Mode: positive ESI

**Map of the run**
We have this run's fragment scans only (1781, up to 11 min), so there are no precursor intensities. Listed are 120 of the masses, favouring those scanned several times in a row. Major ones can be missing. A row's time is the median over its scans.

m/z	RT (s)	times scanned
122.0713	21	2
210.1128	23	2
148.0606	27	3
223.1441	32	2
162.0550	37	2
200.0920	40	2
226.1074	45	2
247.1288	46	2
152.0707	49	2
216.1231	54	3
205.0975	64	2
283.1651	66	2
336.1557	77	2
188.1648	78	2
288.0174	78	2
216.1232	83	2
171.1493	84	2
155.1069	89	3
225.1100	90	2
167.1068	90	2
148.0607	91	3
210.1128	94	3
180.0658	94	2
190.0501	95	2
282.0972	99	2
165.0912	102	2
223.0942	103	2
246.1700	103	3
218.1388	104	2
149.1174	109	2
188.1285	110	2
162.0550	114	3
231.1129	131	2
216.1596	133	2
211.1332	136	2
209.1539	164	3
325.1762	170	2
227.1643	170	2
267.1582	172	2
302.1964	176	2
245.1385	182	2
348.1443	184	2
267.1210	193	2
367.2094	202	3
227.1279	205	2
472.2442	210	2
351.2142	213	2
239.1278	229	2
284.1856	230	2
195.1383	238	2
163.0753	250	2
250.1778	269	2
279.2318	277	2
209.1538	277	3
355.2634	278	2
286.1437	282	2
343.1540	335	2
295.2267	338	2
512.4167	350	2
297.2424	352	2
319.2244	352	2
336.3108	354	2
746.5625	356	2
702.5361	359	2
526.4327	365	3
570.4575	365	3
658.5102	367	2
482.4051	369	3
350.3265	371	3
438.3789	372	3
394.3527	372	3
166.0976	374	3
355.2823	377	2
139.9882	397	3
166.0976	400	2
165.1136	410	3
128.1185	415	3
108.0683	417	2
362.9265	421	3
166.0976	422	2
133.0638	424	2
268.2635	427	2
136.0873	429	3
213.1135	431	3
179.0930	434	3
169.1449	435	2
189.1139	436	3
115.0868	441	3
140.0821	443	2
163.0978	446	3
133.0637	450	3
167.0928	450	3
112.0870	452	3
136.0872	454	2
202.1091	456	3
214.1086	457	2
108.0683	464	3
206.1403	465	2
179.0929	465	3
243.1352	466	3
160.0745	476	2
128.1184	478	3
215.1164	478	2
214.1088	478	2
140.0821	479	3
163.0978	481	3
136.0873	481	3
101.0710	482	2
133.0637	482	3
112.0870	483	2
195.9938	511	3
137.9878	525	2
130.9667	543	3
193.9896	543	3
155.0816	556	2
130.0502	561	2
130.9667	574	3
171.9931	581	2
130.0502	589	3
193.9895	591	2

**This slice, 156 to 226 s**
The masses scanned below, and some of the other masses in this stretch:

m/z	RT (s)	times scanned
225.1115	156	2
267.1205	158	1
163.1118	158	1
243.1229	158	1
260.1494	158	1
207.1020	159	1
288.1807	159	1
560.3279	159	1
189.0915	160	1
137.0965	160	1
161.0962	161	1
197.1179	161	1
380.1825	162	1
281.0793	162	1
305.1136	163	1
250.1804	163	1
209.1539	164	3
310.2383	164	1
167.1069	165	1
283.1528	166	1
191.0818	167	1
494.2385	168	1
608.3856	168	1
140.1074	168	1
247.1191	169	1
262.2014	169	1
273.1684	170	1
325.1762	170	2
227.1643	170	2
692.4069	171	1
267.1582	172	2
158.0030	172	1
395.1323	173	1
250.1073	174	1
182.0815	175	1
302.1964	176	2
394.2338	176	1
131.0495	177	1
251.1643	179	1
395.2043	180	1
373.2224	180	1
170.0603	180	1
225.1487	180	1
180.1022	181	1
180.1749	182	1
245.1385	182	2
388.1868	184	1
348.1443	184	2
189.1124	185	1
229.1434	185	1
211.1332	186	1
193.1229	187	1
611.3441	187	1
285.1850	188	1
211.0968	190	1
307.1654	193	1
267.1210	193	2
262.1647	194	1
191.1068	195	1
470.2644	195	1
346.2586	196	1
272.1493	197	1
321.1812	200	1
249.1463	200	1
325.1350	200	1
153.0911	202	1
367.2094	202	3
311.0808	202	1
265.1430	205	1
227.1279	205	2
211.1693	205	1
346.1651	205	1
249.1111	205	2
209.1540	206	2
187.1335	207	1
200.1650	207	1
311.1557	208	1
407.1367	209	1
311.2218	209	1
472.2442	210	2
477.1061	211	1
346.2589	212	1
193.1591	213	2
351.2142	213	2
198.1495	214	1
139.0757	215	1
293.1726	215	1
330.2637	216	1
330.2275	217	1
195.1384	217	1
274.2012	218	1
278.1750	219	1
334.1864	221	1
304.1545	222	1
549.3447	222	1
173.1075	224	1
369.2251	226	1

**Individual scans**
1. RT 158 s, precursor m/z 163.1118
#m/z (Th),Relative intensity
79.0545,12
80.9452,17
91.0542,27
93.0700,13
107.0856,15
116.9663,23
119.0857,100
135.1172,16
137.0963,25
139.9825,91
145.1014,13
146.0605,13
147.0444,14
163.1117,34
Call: The ion is C11H15O+. Estimated probability 1.00.
Fragment ions: 163.1117 C11H15O+ precursor; 145.1014 C11H13+ loss of H2O; 137.0963 C9H13O+ loss of C2H2; 135.1172 C10H15+ loss of CO; 119.0857 C9H11+ loss of C2H4O; 107.0856 C8H11+ loss of C3H4O; 93.0700 C7H9+ loss of C4H6O; 91.0542 C7H7+ loss of C4H8O; 79.0545 C6H7+ loss of C5H8O

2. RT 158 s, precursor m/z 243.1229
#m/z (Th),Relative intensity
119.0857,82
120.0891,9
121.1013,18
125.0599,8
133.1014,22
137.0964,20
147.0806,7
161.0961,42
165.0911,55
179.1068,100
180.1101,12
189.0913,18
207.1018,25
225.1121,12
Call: The ion is C12H19O5+. Estimated probability 1.00.
Fragment ions: 225.1121 C12H17O4+ loss of H2O; 207.1018 C12H15O3+ loss of 2 H2O; 189.0913 C12H13O2+ loss of 3 H2O; 179.1068 C11H15O2+ loss of CH2O2 + H2O; 165.0911 C10H13O2+ loss of C2H6O3; 161.0961 C11H13O+; 147.0806 C10H11O+; 137.0964 C9H13O+; 133.1014 C10H13+; 125.0599 C7H9O2+; 121.1013 C9H13+; 119.0857 C9H11+

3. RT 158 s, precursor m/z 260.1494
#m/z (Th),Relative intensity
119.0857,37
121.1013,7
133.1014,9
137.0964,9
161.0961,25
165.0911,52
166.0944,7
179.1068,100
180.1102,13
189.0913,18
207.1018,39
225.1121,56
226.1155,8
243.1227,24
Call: The ion is C12H22NO5+. Estimated probability 1.00.
Fragment ions: 243.1227 C12H19O5+ loss of NH3; 225.1121 C12H17O4+ loss of H2O + NH3; 207.1018 C12H15O3+ loss of 2 H2O + NH3; 189.0913 C12H13O2+; 179.1068 C11H15O2+; 165.0911 C10H13O2+; 161.0961 C11H13O+; 137.0964 C9H13O+; 133.1014 C10H13+; 121.1013 C9H13+; 119.0857 C9H11+

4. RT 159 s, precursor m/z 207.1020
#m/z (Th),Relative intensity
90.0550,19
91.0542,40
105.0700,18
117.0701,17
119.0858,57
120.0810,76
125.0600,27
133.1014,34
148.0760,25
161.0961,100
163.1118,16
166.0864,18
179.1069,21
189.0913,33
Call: Mass differences fit H2O to 189.0913, CO to 179.1069, CH2O2 to 161.0961, C2H2O3 to 133.1014. Small ions: 163.1118 C11H15O+, 133.1014 C10H13+, 125.0600 C7H9O2+, 119.0858 C9H11+, 117.0701 C9H9+, 105.0700 C8H9+, 91.0542 C7H7+.

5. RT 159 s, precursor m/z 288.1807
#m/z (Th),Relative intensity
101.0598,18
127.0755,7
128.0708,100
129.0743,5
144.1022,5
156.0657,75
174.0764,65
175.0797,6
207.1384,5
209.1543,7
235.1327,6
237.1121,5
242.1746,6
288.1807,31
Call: C14H26NO5+; most likely C14H25NO5 as [M+H]+. No structure assigned. Estimated probability 0.87. Class: Carboxylic acids and derivatives.
Fragment ions: 288.1807 C14H26NO5+ precursor; 242.1746 C13H24NO3+ loss of CH2O2; 235.1327 C14H19O3+ loss of 2 H2O + NH3; 209.1543 C13H21O2+ loss of CH5NO3; 207.1384 C13H19O2+; 174.0764 C7H12NO4+; 156.0657 C7H10NO3+; 144.1022 C7H14NO2+; 128.0708 C6H10NO2+; 127.0755 C7H11O2+; 101.0598 C5H9O2+

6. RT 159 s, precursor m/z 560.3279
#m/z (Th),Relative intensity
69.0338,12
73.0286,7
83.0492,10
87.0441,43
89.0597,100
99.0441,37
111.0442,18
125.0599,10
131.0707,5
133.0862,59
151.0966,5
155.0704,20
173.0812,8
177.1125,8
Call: C24H50NO13+; most likely C24H46O13 as [M+NH4]+. No structure assigned. Estimated probability 0.98.
Fragment ions: 177.1125 C8H17O4+; 173.0812 C8H13O4+; 155.0704 C8H11O3+; 151.0966 C6H15O4+; 133.0862 C6H13O3+; 131.0707 C6H11O3+; 125.0599 C7H9O2+; 111.0442 C6H7O2+; 99.0441 C5H7O2+; 89.0597 C4H9O2+; 87.0441 C4H7O2+; 83.0492 C5H7O+; 73.0286 C3H5O2+; 69.0338 C4H5O+

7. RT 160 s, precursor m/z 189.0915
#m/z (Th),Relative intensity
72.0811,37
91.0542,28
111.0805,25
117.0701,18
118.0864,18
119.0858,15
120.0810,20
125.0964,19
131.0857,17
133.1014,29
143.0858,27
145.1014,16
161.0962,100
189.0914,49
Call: Mass differences fit CO to 161.0962, CO2 to 145.1014, CH2O2 to 143.0858. Small ions: 145.1014 C11H13+, 143.0858 C11H11+, 133.1014 C10H13+, 131.0857 C10H11+, 125.0964 C8H13O+, 120.0810 C8H10N+, 119.0858 C9H11+, 117.0701 C9H9+, 111.0805 C7H11O+, 91.0542 C7H7+, 72.0811 C4H10N+.

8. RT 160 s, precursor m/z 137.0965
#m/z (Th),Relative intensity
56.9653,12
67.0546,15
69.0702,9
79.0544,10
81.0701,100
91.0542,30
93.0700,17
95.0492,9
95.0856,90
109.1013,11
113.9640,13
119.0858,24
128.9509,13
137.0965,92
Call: The ion is C9H13O+. Estimated probability 1.00.
Fragment ions: 137.0965 C9H13O+ precursor; 119.0858 C9H11+ loss of H2O; 109.1013 C8H13+ loss of CO; 95.0856 C7H11+ loss of C2H2O; 95.0492 C6H7O+ loss of C3H6; 93.0700 C7H9+ loss of C2H4O; 91.0542 C7H7+ loss of C2H6O; 81.0701 C6H9+ loss of C3H4O; 79.0544 C6H7+ loss of C3H6O; 69.0702 C5H9+ loss of C4H4O; 67.0546 C5H7+ loss of C4H6O

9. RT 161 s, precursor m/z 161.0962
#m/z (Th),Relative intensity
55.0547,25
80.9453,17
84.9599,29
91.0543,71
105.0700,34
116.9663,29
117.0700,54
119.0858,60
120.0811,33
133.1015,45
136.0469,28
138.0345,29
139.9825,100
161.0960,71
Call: Mass differences fit CO to 133.1015, C2H2O to 119.0858. Small ions: 133.1015 C10H13+, 120.0811 C8H10N+, 119.0858 C9H11+, 117.0700 C9H9+, 105.0700 C8H9+, 91.0543 C7H7+, 55.0547 C4H7+.

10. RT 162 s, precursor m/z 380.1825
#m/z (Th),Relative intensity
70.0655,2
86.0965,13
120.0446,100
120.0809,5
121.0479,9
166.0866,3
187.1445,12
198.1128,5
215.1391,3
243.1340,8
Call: C18H26N3O6+; most likely C18H25N3O6 as [M+H]+. No structure assigned. Estimated probability 0.72.
Fragment ions: 243.1340 C11H19N2O4+; 198.1128 C10H16NO3+; 187.1445 C9H19N2O2+; 120.0809 C8H10N+; 120.0446 C7H6NO+; 86.0965 C5H12N+

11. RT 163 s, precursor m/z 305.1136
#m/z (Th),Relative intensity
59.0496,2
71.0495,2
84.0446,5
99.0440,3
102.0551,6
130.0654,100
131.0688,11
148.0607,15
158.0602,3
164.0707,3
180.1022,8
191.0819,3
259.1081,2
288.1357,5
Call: Level 3: C15H16N2O5 | [M+H]+ | Indole-3-acetyl-L-glutamic acid or isomer | O=C(O)CCC(NC(=O)Cc1c[nH]c2ccccc12)C(=O)O. Belongs to Carboxylic acids and derivatives.
Fragment ions: 259.1081 C14H15N2O3+ loss of CH2O2; 158.0602 C10H8NO+; 148.0607 C5H10NO4+; 130.0654 C9H8N+; 102.0551 C4H8NO2+; 84.0446 C4H6NO+

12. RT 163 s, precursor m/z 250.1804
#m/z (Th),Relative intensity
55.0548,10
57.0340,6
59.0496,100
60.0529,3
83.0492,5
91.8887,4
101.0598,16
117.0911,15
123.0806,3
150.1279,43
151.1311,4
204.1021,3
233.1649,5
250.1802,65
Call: The ion is C15H24NO2+. Estimated probability 1.00.
Fragment ions: 250.1802 C15H24NO2+ precursor; 150.1279 C10H16N+; 117.0911 C6H13O2+; 101.0598 C5H9O2+; 83.0492 C5H7O+; 59.0496 C3H7O+; 57.0340 C3H5O+; 55.0548 C4H7+

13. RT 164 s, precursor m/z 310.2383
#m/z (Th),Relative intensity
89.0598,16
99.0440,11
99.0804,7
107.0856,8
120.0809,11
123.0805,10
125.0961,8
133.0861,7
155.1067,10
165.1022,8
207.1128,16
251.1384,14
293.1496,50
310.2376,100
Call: Ion formula probably C18H32NO3+. A better scan would help confirm this. Estimated probability 0.78.
Fragment ions: 310.2376 C18H32NO3+ precursor; 155.1067 C9H15O2+; 125.0961 C8H13O+; 123.0805 C8H11O+; 120.0809 C8H10N+; 107.0856 C8H11+; 99.0804 C6H11O+; 99.0440 C5H7O2+

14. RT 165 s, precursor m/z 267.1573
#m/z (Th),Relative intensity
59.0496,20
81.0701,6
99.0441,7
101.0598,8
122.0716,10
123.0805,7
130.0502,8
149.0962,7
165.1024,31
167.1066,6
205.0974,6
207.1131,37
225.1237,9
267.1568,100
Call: Ion formula probably C13H24NaO4+. A better scan would help confirm this.

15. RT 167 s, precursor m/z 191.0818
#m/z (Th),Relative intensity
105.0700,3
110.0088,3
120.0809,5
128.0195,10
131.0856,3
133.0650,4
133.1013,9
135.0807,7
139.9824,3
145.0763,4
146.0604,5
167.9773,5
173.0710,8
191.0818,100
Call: Ion formula probably C10H11N2O2+. A better scan would help confirm this.

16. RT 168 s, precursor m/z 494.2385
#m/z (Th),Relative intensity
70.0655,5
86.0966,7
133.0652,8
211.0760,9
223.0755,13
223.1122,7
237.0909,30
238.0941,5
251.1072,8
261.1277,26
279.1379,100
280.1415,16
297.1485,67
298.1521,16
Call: The ion is C25H36NO9+. Estimated probability 1.00.
Fragment ions: 297.1485 C19H21O3+; 261.1277 C19H17O+; 251.1072 C17H15O2+; 237.0909 C16H13O2+; 223.1122 C16H15O+; 223.0755 C15H11O2+; 211.0760 C14H11O2+; 133.0652 C9H9O+

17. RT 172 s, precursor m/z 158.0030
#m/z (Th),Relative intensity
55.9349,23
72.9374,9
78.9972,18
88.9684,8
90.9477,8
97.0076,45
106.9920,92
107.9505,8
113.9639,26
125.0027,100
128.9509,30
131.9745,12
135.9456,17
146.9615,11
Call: Probably not a sample metabolite as such: iron adduct ion, FeC5H10O2+. A better scan would help confirm this. Estimated probability 0.94.

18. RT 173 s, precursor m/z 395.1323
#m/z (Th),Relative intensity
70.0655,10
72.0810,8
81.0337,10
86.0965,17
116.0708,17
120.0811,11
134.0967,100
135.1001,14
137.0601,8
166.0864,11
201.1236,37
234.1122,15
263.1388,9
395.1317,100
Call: Small ions: 137.0601 C8H9O2+, 134.0967 C9H12N+, 120.0811 C8H10N+, 116.0708 C5H10NO2+, 86.0965 C5H12N+, 81.0337 C5H5O+, 72.0810 C4H10N+, 70.0655 C4H8N+.

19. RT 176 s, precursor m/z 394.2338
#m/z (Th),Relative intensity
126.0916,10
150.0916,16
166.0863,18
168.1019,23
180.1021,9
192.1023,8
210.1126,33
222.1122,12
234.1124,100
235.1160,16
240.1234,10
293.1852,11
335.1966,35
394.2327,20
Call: Tentative formulas, best first: C20H32N3O5+ 0.61. If right, neutral C20H31N3O5, [M+H]+. If C20H32N3O5+: assigned ions: 335.1966 C18H27N2O4+, 240.1234 C12H18NO4+, 234.1124 C13H16NO3+, 222.1122 C12H16NO3+, 210.1126 C11H16NO3+, 192.1023 C11H14NO2+, 180.1021 C10H14NO2+, 168.1019 C9H14NO2+, 166.0863 C9H12NO2+, 150.0916 C9H12NO+, 126.0916 C7H12NO+.

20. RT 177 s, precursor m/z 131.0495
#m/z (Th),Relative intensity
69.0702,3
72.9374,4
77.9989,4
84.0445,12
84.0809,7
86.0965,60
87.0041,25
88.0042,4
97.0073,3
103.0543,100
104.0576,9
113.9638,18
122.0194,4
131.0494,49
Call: Mass differences fit CO to 103.0543. Small ions: 103.0543 C8H7+, 84.0809 C5H10N+.

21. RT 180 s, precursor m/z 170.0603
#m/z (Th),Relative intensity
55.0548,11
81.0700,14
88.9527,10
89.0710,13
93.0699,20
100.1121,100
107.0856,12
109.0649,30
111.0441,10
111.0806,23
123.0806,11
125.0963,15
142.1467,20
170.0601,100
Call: Ion formula probably C11H8NO+. The call may need more than this one scan. Some main peaks are unassigned, so the spectrum may be mixed.

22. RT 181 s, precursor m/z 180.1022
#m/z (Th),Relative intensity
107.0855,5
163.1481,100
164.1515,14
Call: The ion is C10H14NO2+. A better scan would help confirm this. Some main peaks are unassigned, so the spectrum may be mixed.

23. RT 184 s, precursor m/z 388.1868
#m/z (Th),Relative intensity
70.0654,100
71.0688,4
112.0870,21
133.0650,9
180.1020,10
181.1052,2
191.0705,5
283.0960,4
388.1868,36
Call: Ion formula probably C23H27NNaO3+. Another ion of the same compound would help confirm this. Estimated probability 0.60.
Fragment ions: 388.1868 C23H27NNaO3+ precursor; 191.0705 C11H11O3+; 180.1020 C10H14NO2+; 133.0650 C9H9O+; 70.0654 C4H8N+

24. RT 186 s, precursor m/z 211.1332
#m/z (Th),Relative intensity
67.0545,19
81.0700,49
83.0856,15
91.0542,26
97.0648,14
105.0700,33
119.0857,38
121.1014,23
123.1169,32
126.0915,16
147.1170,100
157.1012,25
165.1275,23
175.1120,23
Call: A weak lead: FA 12:2;O2, C12H20O4, [M+H-H2O]+. Estimated probability 0.50.
Fragment ions: 175.1120 C12H15O+ loss of 2 H2O; 165.1275 C11H17O+ loss of CH2O2; 157.1012 C12H13+ loss of 3 H2O; 147.1170 C11H15+ loss of CH2O2 + H2O; 123.1169 C9H15+ loss of C3H4O3; 121.1014 C9H13+ loss of C3H6O3; 119.0857 C9H11+ loss of C3H8O3; 105.0700 C8H9+; 97.0648 C6H9O+; 91.0542 C7H7+; 83.0856 C6H11+; 81.0700 C6H9+; 67.0545 C5H7+

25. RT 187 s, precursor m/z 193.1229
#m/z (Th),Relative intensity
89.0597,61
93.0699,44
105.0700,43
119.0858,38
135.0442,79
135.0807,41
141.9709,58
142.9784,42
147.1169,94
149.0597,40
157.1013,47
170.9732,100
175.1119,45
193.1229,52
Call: Comes out with scan 24, and together they fit one molecule, C12H20O4, as [M+H-H2O]+ there and [M+H-2H2O]+ here. From this scan alone: Mass differences fit H2O to 175.1119, 2 H2O to 157.1013, CH2O2 to 147.1169. Small ions: 147.1169 C11H15+, 135.0807 C9H11O+, 119.0858 C9H11+, 105.0700 C8H9+, 93.0699 C7H9+, 89.0597 C4H9O2+.

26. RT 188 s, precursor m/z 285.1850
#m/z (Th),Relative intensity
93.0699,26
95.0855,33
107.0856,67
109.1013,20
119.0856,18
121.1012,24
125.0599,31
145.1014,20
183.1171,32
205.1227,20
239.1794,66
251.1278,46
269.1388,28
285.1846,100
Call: Mass differences fit CH2O2 to 239.1794. Small ions: 145.1014 C11H13+, 125.0599 C7H9O2+, 121.1012 C9H13+, 119.0856 C9H11+, 109.1013 C8H13+, 107.0856 C8H11+, 95.0855 C7H11+, 93.0699 C7H9+.

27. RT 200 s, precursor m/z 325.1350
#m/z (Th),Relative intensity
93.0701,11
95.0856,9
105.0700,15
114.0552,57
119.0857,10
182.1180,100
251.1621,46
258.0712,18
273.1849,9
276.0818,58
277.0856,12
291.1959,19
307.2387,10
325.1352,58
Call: Ion formula probably C19H18FN2O2+.

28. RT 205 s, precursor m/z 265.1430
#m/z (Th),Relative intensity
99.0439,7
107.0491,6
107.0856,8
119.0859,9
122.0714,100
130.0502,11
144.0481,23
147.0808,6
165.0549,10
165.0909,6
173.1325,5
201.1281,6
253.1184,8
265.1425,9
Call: Ion formula probably C15H21O4+.

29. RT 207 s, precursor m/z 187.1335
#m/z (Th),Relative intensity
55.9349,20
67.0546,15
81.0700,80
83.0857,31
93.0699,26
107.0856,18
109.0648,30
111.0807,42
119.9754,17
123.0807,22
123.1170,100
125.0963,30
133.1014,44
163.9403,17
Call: C10H19O3+; most likely C10H18O3 as [M+H]+. No structure assigned. Estimated probability 0.79.
Chance of each structure for C10H18O3 [M+H]+: Epomediol, CC1(C)OC2(C)C(O)CC1CC2O: 8%; Cyclobutyrol, CCC(C(=O)O)C1(O)CCCCC1: 3%; something else: 89%
Fragment ions: 133.1014 C10H13+ loss of 3 H2O; 125.0963 C8H13O+ loss of C2H6O2; 123.1170 C9H15+ loss of CH2O2 + H2O; 123.0807 C8H11O+; 111.0807 C7H11O+ loss of C3H8O2; 109.0648 C7H9O+; 107.0856 C8H11+; 93.0699 C7H9+; 83.0857 C6H11+; 81.0700 C6H9+; 67.0546 C5H7+

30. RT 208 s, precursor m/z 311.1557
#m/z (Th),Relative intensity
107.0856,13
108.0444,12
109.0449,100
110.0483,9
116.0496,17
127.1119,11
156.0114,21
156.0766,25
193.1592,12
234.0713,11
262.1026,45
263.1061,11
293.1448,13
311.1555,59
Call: Tentatively N-desmethyl-citalopram, CNCCCC1(c2ccc(F)cc2)OCc2cc(C#N)ccc21 (C19H19FN2O, [M+H]+). Estimated probability 0.58. Class: Benzene and substituted derivatives.
Chance of each structure for C19H19FN2O [M+H]+: N-desmethyl-citalopram, CNCCCC1(c2ccc(F)cc2)OCc2cc(C#N)ccc21: 58%; [C-]#[N+]c1ccc2c(c1)COC2(CCCNC)c1ccc(F)cc1: 27%; something else: 15%
Fragment ions: 311.1555 C19H20FN2O+ precursor; 293.1448 C19H18FN2+ loss of H2O; 262.1026 C18H13FN+; 234.0713 C16H9FN+; 127.1119 C8H15O+; 116.0496 C8H6N+; 109.0449 C7H6F+; 108.0444 C6H6NO+; 107.0856 C8H11+

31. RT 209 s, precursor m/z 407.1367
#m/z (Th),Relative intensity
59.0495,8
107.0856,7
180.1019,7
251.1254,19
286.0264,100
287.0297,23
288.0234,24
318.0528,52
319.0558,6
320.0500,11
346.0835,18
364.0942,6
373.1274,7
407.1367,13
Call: Likely Amlodipine metabolite M9, CCOC(=O)c1c(COCCN)nc(C)c(C(=O)OC)c1-c1ccccc1Cl (C20H23ClN2O5, [M+H]+). Some main peaks are unassigned, so the spectrum may be mixed.

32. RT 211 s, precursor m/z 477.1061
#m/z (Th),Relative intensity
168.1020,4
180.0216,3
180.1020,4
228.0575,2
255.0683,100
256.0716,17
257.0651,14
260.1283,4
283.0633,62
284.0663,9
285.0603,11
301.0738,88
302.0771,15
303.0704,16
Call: Likely CN1C(=O)C(OC2OC(C(=O)O)C(O)C(O)C2O)N=C(c2ccccc2)c2cc(Cl)ccc21 or a close isomer (C22H21ClN2O8, [M+H]+). Estimated probability 0.72. Class: Organooxygen compounds.
Fragment ions: 301.0738 C16H14ClN2O2+; 285.0603 C12H13O8+; 283.0633 C16H12ClN2O+; 260.1283 C15H18NO3+; 257.0651 C11H13O7+; 255.0683 C15H12ClN2+; 180.1020 C10H14NO2+; 168.1020 C9H14NO2+

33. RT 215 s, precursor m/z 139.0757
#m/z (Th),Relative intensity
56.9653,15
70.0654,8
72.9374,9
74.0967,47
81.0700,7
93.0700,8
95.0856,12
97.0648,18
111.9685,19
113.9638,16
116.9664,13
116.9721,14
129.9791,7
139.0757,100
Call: Mass differences fit C2H2O to 97.0648, CO2 to 95.0856, CH2O2 to 93.0700. Small ions: 97.0648 C6H9O+, 95.0856 C7H11+, 93.0700 C7H9+, 81.0700 C6H9+, 74.0967 C4H12N+, 70.0654 C4H8N+.

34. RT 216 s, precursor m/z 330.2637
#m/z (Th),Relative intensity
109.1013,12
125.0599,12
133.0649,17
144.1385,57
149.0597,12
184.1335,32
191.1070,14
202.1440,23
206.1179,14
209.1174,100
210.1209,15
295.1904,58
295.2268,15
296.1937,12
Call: C18H36NO4+; most likely C18H35NO4 as [M+H]+. No structure assigned. Some main peaks are unassigned, so the spectrum may be mixed.

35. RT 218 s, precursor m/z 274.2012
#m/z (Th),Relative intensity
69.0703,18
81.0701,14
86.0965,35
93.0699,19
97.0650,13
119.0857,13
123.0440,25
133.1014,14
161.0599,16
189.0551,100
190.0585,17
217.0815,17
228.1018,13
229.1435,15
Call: Ion formula probably C14H28NO4+. Estimated probability 0.57.
Fragment ions: 229.1435 C12H21O4+ loss of C2H7N; 133.1014 C10H13+; 123.0440 C7H7O2+; 119.0857 C9H11+; 97.0650 C6H9O+; 93.0699 C7H9+; 86.0965 C5H12N+; 81.0701 C6H9+; 69.0703 C5H9+

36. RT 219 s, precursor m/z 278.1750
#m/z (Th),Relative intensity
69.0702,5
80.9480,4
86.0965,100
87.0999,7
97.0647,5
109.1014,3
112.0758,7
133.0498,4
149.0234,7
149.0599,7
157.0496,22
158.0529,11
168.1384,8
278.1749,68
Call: Likely O=C(CCCCc1ccc(O)c(O)c1)N1CCCCC1 (C16H23NO3, [M+H]+). Estimated probability 0.76. Class: Piperidines.
Chance of each structure for C16H23NO3 [M+H]+: O=C(CCCCc1ccc(O)c(O)c1)N1CCCCC1: 76%; something else: 24%
Fragment ions: 278.1749 C16H24NO3+ precursor; 168.1384 C10H18NO+ from *CCCCC(=O)N1CCCCC1; 149.0599 C9H9O2+; 149.0234 C8H5O3+; 112.0758 C6H10NO+ from *C(=O)N1CCCCC1; 97.0647 C6H9O+; 86.0965 C5H12N+ from *N1CCCCC1; 69.0702 C5H9+

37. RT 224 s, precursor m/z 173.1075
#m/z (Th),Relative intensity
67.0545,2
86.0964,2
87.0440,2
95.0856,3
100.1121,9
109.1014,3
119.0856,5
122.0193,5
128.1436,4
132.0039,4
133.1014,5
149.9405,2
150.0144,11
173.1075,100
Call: Ion formula probably C11H13N2+. The call may need more than this one scan.

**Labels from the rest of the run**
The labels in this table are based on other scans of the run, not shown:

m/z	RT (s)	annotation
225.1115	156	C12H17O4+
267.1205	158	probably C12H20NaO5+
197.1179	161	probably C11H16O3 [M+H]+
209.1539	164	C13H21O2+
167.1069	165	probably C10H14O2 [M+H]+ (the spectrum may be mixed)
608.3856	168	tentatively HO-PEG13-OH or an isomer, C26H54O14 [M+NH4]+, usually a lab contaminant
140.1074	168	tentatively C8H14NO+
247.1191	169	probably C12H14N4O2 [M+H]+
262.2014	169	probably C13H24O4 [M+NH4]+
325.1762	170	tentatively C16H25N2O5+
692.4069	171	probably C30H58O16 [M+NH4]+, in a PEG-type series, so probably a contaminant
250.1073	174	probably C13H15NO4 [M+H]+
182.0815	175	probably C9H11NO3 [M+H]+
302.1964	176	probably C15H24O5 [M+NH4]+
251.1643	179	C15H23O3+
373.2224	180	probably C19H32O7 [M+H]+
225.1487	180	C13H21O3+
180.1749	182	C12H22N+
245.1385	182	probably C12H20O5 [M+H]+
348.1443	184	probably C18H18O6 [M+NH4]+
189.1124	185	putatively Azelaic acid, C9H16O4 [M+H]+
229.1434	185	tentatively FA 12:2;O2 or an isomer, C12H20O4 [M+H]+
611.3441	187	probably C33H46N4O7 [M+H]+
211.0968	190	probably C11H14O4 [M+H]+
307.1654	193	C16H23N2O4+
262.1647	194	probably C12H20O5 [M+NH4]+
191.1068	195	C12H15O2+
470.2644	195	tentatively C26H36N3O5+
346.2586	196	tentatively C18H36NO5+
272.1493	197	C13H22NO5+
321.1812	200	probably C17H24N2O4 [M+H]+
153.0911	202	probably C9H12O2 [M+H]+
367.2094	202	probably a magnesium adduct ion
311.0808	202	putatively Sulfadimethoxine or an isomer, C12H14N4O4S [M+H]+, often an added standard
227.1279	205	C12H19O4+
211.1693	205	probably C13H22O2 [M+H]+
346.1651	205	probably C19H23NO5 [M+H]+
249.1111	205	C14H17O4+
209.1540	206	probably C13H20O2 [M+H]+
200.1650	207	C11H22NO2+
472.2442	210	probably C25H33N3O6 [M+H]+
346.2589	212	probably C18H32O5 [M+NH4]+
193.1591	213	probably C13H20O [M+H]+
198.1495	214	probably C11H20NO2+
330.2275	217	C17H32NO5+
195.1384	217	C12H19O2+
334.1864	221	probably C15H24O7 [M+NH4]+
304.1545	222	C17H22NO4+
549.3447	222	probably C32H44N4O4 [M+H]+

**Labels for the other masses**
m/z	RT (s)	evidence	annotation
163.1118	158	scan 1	C11H15O+
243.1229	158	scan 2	C12H19O5+
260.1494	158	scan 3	C12H22NO5+
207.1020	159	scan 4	unlabelled
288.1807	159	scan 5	probably C14H25NO5 [M+H]+
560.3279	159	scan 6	probably C24H46O13 [M+NH4]+, in a PEG-type series, so probably a contaminant
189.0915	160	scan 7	unlabelled
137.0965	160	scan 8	C9H13O+
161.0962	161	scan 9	unlabelled
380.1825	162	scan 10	probably C18H25N3O6 [M+H]+
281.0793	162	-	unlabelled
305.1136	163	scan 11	tentatively Indole-3-acetyl-L-glutamic acid or an isomer, C15H16N2O5 [M+H]+
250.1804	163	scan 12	C15H24NO2+
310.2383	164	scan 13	tentatively C18H32NO3+
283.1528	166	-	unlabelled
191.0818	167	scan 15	tentatively C10H11N2O2+
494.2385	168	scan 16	C25H36NO9+
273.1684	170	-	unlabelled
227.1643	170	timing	probably [M+H-H2O]+ of the molecule that gives 262.2014 (C13H24O4)
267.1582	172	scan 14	tentatively C13H24NaO4+
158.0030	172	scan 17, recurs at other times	probably an iron adduct ion (perhaps background, or a peak's tail)
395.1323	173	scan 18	unlabelled
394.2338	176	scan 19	unlabelled
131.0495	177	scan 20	unlabelled
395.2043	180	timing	probably [M+Na]+ of the molecule that gives 373.2224 (C19H32O7)
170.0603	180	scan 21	tentatively C11H8NO+ (the spectrum may be mixed)
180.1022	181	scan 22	probably C10H14NO2+ (the spectrum may be mixed)
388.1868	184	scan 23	tentatively C23H27NNaO3+
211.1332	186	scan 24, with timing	probably [M+H-H2O]+ of the molecule that gives 229.1434 (tentatively FA 12:2;O2 or an isomer)
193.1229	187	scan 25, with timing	probably [M+H-2H2O]+ of the molecule that gives 229.1434 (tentatively FA 12:2;O2 or an isomer)
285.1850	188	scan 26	unlabelled
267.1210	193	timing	probably [M+Na]+ of the molecule that gives 262.1647 (C12H20O5)
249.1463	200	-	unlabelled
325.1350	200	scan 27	tentatively C19H18FN2O2+
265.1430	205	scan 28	tentatively C15H21O4+
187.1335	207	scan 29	probably C10H18O3 [M+H]+
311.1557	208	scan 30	tentatively N-desmethyl-citalopram, C19H19FN2O [M+H]+
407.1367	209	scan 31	likely Amlodipine metabolite M9, C20H23ClN2O5 [M+H]+ (the spectrum may be mixed)
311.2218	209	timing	probably [M+H-H2O]+ of the molecule that gives 346.2589 (C18H32O5)
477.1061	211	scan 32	likely CN1C(=O)C(OC2OC(C(=O)O)C(O)C(O)C2O)N=C(c2ccccc2)c2cc(Cl)ccc21 or an isomer, C22H21ClN2O8 [M+H]+
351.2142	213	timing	probably [M+Na]+ of the molecule that gives 346.2589 (C18H32O5)
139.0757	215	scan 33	unlabelled
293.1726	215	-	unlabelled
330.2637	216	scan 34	probably C18H35NO4 [M+H]+ (the spectrum may be mixed)
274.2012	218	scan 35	tentatively C14H28NO4+
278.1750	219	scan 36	likely O=C(CCCCc1ccc(O)c(O)c1)N1CCCCC1, C16H23NO3 [M+H]+
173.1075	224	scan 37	tentatively C11H13N2+
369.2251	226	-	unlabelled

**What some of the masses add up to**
- At 169 s, 2 masses probably come from one molecule, C13H24O4: 262.2014 [M+NH4]+ and 227.1643 [M+H-H2O]+.
- At 180 s, 2 masses probably come from one molecule, C19H32O7: 373.2224 [M+H]+ and 395.2043 [M+Na]+.
- At 185 s, 3 masses probably come from one molecule, tentatively FA 12:2;O2 or an isomer (C12H20O4): 229.1434 [M+H]+, 211.1332 [M+H-H2O]+ and 193.1229 [M+H-2H2O]+.
- At 194 s, 2 masses probably come from one molecule, C12H20O5: 262.1647 [M+NH4]+ and 267.1210 [M+Na]+.
- At 212 s, 3 masses probably come from one molecule, C18H32O5: 346.2589 [M+NH4]+, 351.2142 [M+Na]+ and 311.2218 [M+H-H2O]+.